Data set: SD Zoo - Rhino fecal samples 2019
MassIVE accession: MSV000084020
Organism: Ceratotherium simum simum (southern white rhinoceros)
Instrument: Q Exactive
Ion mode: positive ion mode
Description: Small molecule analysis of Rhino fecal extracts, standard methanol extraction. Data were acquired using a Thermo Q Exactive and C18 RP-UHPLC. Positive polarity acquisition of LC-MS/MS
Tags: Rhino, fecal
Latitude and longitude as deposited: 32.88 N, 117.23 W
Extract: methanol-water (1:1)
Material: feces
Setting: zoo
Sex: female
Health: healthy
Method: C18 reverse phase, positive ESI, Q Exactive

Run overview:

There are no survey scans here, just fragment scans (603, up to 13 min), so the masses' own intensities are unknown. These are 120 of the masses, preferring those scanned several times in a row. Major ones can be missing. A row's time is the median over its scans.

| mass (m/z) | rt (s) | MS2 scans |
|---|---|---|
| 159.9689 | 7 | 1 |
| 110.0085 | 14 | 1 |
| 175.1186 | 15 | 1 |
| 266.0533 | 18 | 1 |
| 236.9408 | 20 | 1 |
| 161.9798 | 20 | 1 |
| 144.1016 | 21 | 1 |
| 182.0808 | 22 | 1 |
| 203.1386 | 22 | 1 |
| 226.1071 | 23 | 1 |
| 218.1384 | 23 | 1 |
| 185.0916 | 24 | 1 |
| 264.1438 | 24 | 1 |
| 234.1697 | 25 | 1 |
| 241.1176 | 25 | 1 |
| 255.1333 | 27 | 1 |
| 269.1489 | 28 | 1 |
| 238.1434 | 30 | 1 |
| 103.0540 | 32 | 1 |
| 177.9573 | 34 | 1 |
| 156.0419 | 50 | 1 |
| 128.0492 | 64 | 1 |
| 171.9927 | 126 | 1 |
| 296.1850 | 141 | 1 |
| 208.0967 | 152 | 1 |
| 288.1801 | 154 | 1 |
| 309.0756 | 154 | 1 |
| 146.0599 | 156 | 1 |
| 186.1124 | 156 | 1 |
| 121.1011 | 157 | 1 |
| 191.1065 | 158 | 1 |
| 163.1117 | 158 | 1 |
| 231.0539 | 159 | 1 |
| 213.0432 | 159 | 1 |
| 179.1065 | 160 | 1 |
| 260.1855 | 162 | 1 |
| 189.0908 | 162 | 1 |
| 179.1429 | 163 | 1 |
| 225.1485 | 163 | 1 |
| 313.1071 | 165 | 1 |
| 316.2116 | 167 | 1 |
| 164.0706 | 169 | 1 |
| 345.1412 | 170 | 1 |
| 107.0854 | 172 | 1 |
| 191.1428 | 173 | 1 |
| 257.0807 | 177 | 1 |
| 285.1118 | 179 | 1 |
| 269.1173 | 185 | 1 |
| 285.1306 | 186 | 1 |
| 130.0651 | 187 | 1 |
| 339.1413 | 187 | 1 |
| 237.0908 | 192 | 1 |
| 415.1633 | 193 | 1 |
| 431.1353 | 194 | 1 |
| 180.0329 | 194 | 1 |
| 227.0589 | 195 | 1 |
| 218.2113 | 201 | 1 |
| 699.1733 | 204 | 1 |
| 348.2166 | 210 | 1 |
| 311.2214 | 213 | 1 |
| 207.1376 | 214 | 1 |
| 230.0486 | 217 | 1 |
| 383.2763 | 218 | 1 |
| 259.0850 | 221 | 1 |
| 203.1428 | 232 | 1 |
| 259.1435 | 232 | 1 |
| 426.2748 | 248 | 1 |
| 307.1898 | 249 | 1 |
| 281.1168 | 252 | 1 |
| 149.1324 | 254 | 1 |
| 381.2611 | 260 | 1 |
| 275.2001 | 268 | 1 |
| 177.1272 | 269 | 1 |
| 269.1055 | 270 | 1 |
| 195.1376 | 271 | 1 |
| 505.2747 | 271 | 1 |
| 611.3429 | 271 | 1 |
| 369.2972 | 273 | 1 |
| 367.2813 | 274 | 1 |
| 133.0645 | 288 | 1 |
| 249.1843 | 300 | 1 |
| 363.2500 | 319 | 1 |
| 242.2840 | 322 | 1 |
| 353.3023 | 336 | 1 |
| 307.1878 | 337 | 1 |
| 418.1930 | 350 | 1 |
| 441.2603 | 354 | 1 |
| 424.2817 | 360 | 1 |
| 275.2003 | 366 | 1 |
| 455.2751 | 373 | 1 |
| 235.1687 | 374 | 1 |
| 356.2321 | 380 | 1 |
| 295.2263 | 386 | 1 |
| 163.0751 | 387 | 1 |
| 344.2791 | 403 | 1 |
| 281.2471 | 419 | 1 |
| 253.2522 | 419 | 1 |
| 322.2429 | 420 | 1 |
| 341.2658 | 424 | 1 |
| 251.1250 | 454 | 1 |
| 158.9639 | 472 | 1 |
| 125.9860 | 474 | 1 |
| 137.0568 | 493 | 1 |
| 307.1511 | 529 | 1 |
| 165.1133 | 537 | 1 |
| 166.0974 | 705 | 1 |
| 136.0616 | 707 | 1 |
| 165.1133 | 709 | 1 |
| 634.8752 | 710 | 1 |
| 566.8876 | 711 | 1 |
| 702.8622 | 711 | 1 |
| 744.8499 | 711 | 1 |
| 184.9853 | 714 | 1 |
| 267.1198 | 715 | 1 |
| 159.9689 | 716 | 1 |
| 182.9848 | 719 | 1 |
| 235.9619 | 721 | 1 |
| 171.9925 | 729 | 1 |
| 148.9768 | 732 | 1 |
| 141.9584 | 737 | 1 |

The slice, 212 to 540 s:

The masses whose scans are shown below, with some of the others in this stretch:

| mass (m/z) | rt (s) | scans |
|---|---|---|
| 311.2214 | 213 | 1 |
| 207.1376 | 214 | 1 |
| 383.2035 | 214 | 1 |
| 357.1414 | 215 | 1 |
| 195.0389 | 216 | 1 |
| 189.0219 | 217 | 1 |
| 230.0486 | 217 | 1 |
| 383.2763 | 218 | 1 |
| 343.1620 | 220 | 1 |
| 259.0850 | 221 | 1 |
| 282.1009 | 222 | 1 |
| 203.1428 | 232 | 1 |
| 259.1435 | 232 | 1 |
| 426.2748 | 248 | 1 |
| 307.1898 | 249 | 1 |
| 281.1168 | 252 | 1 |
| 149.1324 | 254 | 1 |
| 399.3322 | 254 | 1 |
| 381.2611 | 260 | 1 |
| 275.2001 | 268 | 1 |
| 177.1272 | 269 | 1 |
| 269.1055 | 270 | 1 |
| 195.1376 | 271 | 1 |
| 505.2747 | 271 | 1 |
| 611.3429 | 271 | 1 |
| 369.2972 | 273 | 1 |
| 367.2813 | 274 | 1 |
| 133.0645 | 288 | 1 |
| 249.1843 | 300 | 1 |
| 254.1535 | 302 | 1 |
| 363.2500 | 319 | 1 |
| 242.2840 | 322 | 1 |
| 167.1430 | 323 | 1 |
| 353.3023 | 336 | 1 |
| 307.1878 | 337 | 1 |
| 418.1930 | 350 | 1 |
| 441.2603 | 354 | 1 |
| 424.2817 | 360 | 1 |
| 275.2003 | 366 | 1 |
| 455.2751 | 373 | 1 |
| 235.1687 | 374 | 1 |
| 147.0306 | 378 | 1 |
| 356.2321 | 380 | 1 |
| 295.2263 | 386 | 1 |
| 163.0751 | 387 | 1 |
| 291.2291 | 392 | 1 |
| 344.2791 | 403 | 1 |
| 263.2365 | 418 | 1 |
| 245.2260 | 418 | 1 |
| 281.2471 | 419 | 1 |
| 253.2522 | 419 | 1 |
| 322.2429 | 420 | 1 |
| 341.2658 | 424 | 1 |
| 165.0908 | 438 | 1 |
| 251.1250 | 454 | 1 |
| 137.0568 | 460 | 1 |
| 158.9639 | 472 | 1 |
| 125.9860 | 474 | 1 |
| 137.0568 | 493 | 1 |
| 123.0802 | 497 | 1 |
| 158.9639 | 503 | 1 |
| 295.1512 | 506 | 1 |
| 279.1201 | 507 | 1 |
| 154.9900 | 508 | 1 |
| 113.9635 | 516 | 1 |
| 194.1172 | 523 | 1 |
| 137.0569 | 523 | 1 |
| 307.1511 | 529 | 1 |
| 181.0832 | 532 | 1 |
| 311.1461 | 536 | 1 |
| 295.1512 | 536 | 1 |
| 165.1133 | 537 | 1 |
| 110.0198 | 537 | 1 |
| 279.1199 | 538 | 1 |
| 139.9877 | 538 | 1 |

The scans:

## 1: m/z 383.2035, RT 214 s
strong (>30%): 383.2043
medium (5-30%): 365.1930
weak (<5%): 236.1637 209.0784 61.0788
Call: Tentative composition C18H32NaO7+.
Peak assignments:
- 209.0784 C9H14NaO4+
- 365.1930 C18H30NaO6+
- 383.2043 C18H32NaO7+ (precursor)

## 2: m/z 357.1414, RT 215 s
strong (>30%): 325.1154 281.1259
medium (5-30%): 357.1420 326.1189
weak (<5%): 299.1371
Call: C17H22N2NaO5+; most likely C17H22N2O5 as [M+Na]+. No structure assigned.
Peak assignments:
- 281.1259 C15H18N2NaO2+
- 299.1371 C15H20N2NaO3+
- 325.1154 C16H18N2NaO4+
- 357.1420 C17H22N2NaO5+ (precursor)

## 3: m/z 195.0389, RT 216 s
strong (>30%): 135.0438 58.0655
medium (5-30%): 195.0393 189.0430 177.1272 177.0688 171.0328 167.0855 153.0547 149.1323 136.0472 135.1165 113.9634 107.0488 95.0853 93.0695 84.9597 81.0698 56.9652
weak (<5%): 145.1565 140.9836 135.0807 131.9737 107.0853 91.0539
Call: Unassigned.

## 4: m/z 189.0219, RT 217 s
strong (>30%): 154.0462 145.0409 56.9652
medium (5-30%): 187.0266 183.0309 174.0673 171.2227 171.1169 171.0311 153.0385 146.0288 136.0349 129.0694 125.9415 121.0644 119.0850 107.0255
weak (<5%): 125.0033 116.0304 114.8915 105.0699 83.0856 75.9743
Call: No confident match or formula.

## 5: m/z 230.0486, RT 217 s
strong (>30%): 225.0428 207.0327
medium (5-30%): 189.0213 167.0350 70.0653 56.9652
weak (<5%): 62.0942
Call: Reads as siloxane background ion.

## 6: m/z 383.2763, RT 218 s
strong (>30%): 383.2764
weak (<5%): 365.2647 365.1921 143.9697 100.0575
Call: Tentative composition C20H40NaO5+. This scan alone may not settle the call.

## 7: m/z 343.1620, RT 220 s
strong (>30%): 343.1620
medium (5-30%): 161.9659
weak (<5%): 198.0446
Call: Tentative composition C17H24N2NaO4+. This scan alone may not settle the call.

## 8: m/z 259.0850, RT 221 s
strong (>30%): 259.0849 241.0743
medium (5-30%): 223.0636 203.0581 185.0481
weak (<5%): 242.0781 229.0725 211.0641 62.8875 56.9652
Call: Reads as metal adduct ion.

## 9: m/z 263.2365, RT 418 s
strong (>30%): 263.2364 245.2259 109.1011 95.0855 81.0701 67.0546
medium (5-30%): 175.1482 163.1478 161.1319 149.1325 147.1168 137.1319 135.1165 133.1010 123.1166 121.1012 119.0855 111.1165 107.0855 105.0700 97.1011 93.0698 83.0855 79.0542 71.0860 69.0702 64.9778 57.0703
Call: Ion formula C18H31O+; adduct and structure open. Class: Fatty Acyls.
Peak assignments:
- 57.0703 C4H9+
- 67.0546 C5H7+
- 69.0702 C5H9+
- 71.0860 C5H11+
- 79.0542 C6H7+
- 81.0701 C6H9+
- 83.0855 C6H11+
- 93.0698 C7H9+
- 95.0855 C7H11+
- 97.1011 C7H13+
- 105.0700 C8H9+
- 107.0855 C8H11+
- 109.1011 C8H13+
- 111.1165 C8H15+
- 119.0855 C9H11+
- 121.1012 C9H13+
- 123.1166 C9H15+
- 133.1010 C10H13+
- 135.1165 C10H15+
- 137.1319 C10H17+
- 147.1168 C11H15+
- 149.1325 C11H17+
- 161.1319 C12H17+
- 163.1478 C12H19+
- 175.1482 C13H19+
- 245.2259 C18H29+
- 263.2364 C18H31O+ (precursor)

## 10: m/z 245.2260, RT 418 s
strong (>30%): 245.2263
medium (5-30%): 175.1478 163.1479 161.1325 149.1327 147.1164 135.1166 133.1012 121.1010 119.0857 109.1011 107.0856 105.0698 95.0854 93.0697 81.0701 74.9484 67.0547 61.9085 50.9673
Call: Ion formula C18H29+; adduct and structure open.
Peak assignments:
- 67.0547 C5H7+
- 81.0701 C6H9+
- 93.0697 C7H9+
- 95.0854 C7H11+
- 105.0698 C8H9+
- 107.0856 C8H11+
- 109.1011 C8H13+
- 119.0857 C9H11+
- 121.1010 C9H13+
- 133.1012 C10H13+
- 135.1166 C10H15+
- 147.1164 C11H15+
- 149.1327 C11H17+
- 161.1325 C12H17+
- 163.1479 C12H19+
- 175.1478 C13H19+
- 245.2263 C18H29+ (precursor)

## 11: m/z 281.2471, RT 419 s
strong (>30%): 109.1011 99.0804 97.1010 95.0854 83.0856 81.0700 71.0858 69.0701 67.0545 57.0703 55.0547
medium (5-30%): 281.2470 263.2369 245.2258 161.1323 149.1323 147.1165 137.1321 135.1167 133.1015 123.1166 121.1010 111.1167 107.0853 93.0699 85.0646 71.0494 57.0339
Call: Ion formula C18H33O2+; adduct and structure open. Class: Fatty Acyls.
Peak assignments:
- 55.0547 C4H7+
- 57.0339 C3H5O+
- 57.0703 C4H9+
- 67.0545 C5H7+
- 69.0701 C5H9+
- 71.0494 C4H7O+
- 71.0858 C5H11+
- 81.0700 C6H9+
- 83.0856 C6H11+
- 85.0646 C5H9O+
- 93.0699 C7H9+
- 95.0854 C7H11+
- 97.1010 C7H13+
- 99.0804 C6H11O+
- 107.0853 C8H11+
- 109.1011 C8H13+
- 111.1167 C8H15+
- 121.1010 C9H13+
- 123.1166 C9H15+
- 133.1015 C10H13+
- 135.1167 C10H15+
- 137.1321 C10H17+
- 147.1165 C11H15+
- 149.1323 C11H17+
- 245.2258 C18H29+
- 263.2369 C18H31O+
- 281.2470 C18H33O2+ (precursor)

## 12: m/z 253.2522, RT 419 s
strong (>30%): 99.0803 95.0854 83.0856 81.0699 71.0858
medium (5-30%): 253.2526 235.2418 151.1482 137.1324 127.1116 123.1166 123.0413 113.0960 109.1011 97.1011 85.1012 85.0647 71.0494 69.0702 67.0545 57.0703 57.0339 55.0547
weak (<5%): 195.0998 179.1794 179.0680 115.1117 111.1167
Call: Ion formula C17H33O+; adduct and structure open.
Peak assignments:
- 55.0547 C4H7+
- 57.0339 C3H5O+
- 57.0703 C4H9+
- 67.0545 C5H7+
- 69.0702 C5H9+
- 71.0494 C4H7O+
- 71.0858 C5H11+
- 81.0699 C6H9+
- 83.0856 C6H11+
- 85.0647 C5H9O+
- 85.1012 C6H13+
- 95.0854 C7H11+
- 97.1011 C7H13+
- 99.0803 C6H11O+
- 109.1011 C8H13+
- 111.1167 C8H15+
- 113.0960 C7H13O+
- 115.1117 C7H15O+
- 123.1166 C9H15+
- 127.1116 C8H15O+
- 137.1324 C10H17+
- 151.1482 C11H19+
- 235.2418 C17H31+
- 253.2526 C17H33O+ (precursor)

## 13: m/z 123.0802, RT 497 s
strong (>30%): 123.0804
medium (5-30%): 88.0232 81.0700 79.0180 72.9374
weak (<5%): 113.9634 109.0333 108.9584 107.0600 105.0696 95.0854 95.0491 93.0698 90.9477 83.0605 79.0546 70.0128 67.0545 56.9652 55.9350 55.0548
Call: C8H11O+; most likely C8H10O as [M+H]+. No structure assigned.

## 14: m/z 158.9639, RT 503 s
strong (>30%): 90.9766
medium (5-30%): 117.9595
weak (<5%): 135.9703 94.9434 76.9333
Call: Reads as salt cluster ion.

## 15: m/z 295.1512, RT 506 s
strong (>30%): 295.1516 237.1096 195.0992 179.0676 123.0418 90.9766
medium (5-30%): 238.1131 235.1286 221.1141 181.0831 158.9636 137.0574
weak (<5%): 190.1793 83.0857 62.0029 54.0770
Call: Tentative composition C14H24NaO5+.
Peak assignments:
- 83.0857 C6H11+
- 123.0418 C5H8NaO2+
- 137.0574 C6H10NaO2+
- 179.0676 C8H12NaO3+
- 181.0831 C8H14NaO3+
- 195.0992 C9H16NaO3+
- 221.1141 C11H18NaO3+
- 237.1096 C11H18NaO4+
- 295.1516 C14H24NaO5+ (precursor)

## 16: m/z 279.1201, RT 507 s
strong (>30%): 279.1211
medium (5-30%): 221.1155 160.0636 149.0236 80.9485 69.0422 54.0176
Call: Tentative composition C13H20NaO5+. This scan alone may not settle the call.
Peak assignments:
- 149.0236 C8H5O3+
- 221.1155 C11H18NaO3+
- 279.1211 C13H20NaO5+ (precursor)

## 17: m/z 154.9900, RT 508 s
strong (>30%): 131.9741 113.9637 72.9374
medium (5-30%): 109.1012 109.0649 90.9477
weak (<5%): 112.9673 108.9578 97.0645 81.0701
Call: Reads as inorganic or metal-containing ion.

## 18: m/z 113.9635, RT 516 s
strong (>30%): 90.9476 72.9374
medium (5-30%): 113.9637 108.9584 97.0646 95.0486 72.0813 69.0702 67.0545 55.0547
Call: Reads as iron adduct ion (FeC2H4NO+). This scan alone may not settle the call.

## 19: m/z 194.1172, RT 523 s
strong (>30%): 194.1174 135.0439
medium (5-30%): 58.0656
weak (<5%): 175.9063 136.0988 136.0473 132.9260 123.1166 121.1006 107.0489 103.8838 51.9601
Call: [M]+ of C11H16NO2; best candidate, uncertain: (4-carboxyphenyl)methyl-trimethylazanium, C[N+](C)(C)Cc1ccc(C(=O)O)cc1.
Peak assignments:
- 58.0656 C3H8N+
- 107.0489 C7H7O+
- 121.1006 C9H13+
- 123.1166 C9H15+
- 135.0439 C8H7O2+
- 194.1174 C11H16NO2+ (precursor)
Structure candidates for C11H16NO2 [M]+, most likely first:
- 56% (4-carboxyphenyl)methyl-trimethylazanium, C[N+](C)(C)Cc1ccc(C(=O)O)cc1
- 6% (3-carboxyphenyl)methyl-trimethylazanium, C[N+](C)(C)Cc1cccc(C(=O)O)c1
- 38% other

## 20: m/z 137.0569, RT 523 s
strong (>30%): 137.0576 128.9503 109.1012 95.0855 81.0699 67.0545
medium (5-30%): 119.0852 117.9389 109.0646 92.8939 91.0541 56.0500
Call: Tentative composition C6H10NaO2+. May be an in-source fragment.

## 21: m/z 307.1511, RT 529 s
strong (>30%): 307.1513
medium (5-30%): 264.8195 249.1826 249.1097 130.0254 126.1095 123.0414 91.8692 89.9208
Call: Tentative composition C15H24NaO5+.
Peak assignments:
- 123.0414 C5H8NaO2+
- 249.1097 C12H18NaO4+
- 307.1513 C15H24NaO5+ (precursor)

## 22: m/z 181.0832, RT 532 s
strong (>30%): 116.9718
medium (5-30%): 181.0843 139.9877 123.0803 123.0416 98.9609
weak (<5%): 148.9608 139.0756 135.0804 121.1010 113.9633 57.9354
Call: Tentative composition C8H14NaO3+. May be an in-source fragment. Some main peaks are unassigned, so the spectrum may be mixed.

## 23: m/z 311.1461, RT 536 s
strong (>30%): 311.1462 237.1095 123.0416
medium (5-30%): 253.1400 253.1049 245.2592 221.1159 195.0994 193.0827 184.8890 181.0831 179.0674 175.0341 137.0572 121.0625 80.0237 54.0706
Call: C14H24NaO6+; most likely C14H24O6 as [M+Na]+. No structure assigned.
Peak assignments:
- 121.0625 C6H10NaO+
- 123.0416 C5H8NaO2+
- 137.0572 C6H10NaO2+
- 179.0674 C8H12NaO3+
- 181.0831 C8H14NaO3+
- 193.0827 C9H14NaO3+
- 195.0994 C9H16NaO3+
- 237.1095 C11H18NaO4+
- 253.1049 C11H18NaO5+
- 253.1400 C12H22NaO4+
- 311.1462 C14H24NaO6+ (precursor)

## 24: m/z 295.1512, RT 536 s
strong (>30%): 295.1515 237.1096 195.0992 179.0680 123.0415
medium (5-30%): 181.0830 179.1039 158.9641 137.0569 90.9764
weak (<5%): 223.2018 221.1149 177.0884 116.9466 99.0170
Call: C14H24NaO5+; most likely C14H24O5 as [M+Na]+. No structure assigned.
Peak assignments:
- 123.0415 C5H8NaO2+
- 137.0569 C6H10NaO2+
- 177.0884 C9H14NaO2+
- 179.0680 C8H12NaO3+
- 179.1039 C9H16NaO2+
- 181.0830 C8H14NaO3+
- 195.0992 C9H16NaO3+
- 221.1149 C11H18NaO3+
- 237.1096 C11H18NaO4+
- 295.1515 C14H24NaO5+ (precursor)
Structure candidates for C14H24O5 [M+Na]+, most likely first:
- 10% CC(CC1COC(C)(C)O1)C1OC(C)(C)OC1C=O
- 5% CC=CC1OC(C)(C)OC1C(O)C1COC(C)(C)O1
- 85% other

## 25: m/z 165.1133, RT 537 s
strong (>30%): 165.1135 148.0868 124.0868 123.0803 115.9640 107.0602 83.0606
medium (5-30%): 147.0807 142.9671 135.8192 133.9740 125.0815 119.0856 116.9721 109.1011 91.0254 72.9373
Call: Tentative composition C8H13N4+.
Peak assignments:
- 83.0606 C4H7N2+
- 107.0602 C6H7N2+
- 124.0868 C6H10N3+
- 125.0815 C5H9N4+
- 148.0868 C8H10N3+
- 165.1135 C8H13N4+ (precursor)

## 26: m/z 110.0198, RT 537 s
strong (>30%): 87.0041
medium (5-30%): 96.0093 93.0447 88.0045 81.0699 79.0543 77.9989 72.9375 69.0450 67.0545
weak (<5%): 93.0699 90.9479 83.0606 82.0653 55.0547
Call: Unknown.

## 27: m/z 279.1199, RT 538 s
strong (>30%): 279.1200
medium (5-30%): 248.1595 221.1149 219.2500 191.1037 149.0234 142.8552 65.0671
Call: Tentative composition C13H20NaO5+. This scan alone may not settle the call.
Peak assignments:
- 149.0234 C8H5O3+
- 191.1037 C10H16NaO2+
- 221.1149 C11H18NaO3+
- 279.1200 C13H20NaO5+ (precursor)

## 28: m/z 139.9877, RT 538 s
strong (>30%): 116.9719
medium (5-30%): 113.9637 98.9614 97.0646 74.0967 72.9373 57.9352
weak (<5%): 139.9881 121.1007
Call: Reads as inorganic or metal-containing ion.

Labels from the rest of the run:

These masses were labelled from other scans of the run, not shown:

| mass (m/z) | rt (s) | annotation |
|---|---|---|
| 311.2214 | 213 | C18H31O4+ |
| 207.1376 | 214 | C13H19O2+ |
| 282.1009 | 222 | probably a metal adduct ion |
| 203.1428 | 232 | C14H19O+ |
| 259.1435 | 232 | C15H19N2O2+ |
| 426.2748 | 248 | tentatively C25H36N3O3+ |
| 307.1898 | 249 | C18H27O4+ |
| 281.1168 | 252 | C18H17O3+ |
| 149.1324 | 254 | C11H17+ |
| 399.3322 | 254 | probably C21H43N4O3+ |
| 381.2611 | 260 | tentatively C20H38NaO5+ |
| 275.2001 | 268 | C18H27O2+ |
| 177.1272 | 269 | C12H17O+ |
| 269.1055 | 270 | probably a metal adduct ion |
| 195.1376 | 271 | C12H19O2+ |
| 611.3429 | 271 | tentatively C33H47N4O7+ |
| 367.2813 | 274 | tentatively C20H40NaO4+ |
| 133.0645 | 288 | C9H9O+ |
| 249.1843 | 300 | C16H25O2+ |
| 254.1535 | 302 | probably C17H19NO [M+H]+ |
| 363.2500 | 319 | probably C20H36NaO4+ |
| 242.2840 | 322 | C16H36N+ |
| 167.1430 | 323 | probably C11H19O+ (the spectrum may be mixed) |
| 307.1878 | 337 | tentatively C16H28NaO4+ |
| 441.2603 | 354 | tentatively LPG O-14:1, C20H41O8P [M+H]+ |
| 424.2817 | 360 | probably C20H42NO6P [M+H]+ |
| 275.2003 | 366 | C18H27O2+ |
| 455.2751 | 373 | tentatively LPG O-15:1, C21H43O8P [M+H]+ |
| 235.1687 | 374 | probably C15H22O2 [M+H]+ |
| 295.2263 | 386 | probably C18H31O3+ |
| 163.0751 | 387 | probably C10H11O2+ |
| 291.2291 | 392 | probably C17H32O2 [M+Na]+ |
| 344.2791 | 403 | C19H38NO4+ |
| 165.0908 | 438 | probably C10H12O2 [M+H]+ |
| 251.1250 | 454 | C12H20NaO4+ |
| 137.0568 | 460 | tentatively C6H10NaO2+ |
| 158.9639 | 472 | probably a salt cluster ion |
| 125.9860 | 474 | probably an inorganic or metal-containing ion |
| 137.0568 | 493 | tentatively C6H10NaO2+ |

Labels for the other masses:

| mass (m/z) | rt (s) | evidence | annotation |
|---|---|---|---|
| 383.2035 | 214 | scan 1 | tentatively C18H32NaO7+ |
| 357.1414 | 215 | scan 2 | probably C17H22N2O5 [M+Na]+ |
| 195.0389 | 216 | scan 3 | not assigned |
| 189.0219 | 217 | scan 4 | not assigned |
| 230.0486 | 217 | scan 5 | probably a siloxane background ion |
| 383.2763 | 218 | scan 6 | tentatively C20H40NaO5+ |
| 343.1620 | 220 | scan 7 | tentatively C17H24N2NaO4+ |
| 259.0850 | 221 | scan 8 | probably a metal adduct ion |
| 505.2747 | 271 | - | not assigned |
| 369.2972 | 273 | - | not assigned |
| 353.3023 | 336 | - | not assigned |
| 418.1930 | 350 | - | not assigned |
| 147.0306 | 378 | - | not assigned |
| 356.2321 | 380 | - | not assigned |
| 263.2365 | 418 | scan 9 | C18H31O+ |
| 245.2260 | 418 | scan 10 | C18H29+ |
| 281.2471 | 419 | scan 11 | C18H33O2+ |
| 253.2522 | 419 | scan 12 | C17H33O+ |
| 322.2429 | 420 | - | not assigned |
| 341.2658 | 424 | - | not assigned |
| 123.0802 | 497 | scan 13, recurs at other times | probably C8H10O [M+H]+ (perhaps background, or a peak's tail) |
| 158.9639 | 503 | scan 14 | probably a salt cluster ion |
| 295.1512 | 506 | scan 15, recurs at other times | tentatively C14H24NaO5+ (perhaps background, or a peak's tail) |
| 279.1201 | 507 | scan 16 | tentatively C13H20NaO5+ |
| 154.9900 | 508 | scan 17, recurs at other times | probably an inorganic or metal-containing ion (perhaps background, or a peak's tail) |
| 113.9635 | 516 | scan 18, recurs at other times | probably an iron adduct ion (perhaps background, or a peak's tail) |
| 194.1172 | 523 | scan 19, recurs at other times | tentatively (4-carboxyphenyl)methyl-trimethylazanium, C11H16NO2 [M]+, usually a lab contaminant (perhaps background, or a peak's tail) |
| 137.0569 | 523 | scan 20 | tentatively C6H10NaO2+ |
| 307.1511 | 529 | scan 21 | tentatively C15H24NaO5+ |
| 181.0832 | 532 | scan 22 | tentatively C8H14NaO3+ (the spectrum may be mixed) |
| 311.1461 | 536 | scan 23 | probably C14H24O6 [M+Na]+ |
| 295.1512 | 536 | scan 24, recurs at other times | probably C14H24O5 [M+Na]+ (perhaps background, or a peak's tail) |
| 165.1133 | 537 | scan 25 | tentatively C8H13N4+ |
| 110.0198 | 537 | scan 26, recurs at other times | not assigned (perhaps background, or a peak's tail) |
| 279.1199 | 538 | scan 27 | tentatively C13H20NaO5+ |
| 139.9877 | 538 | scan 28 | probably an inorganic or metal-containing ion |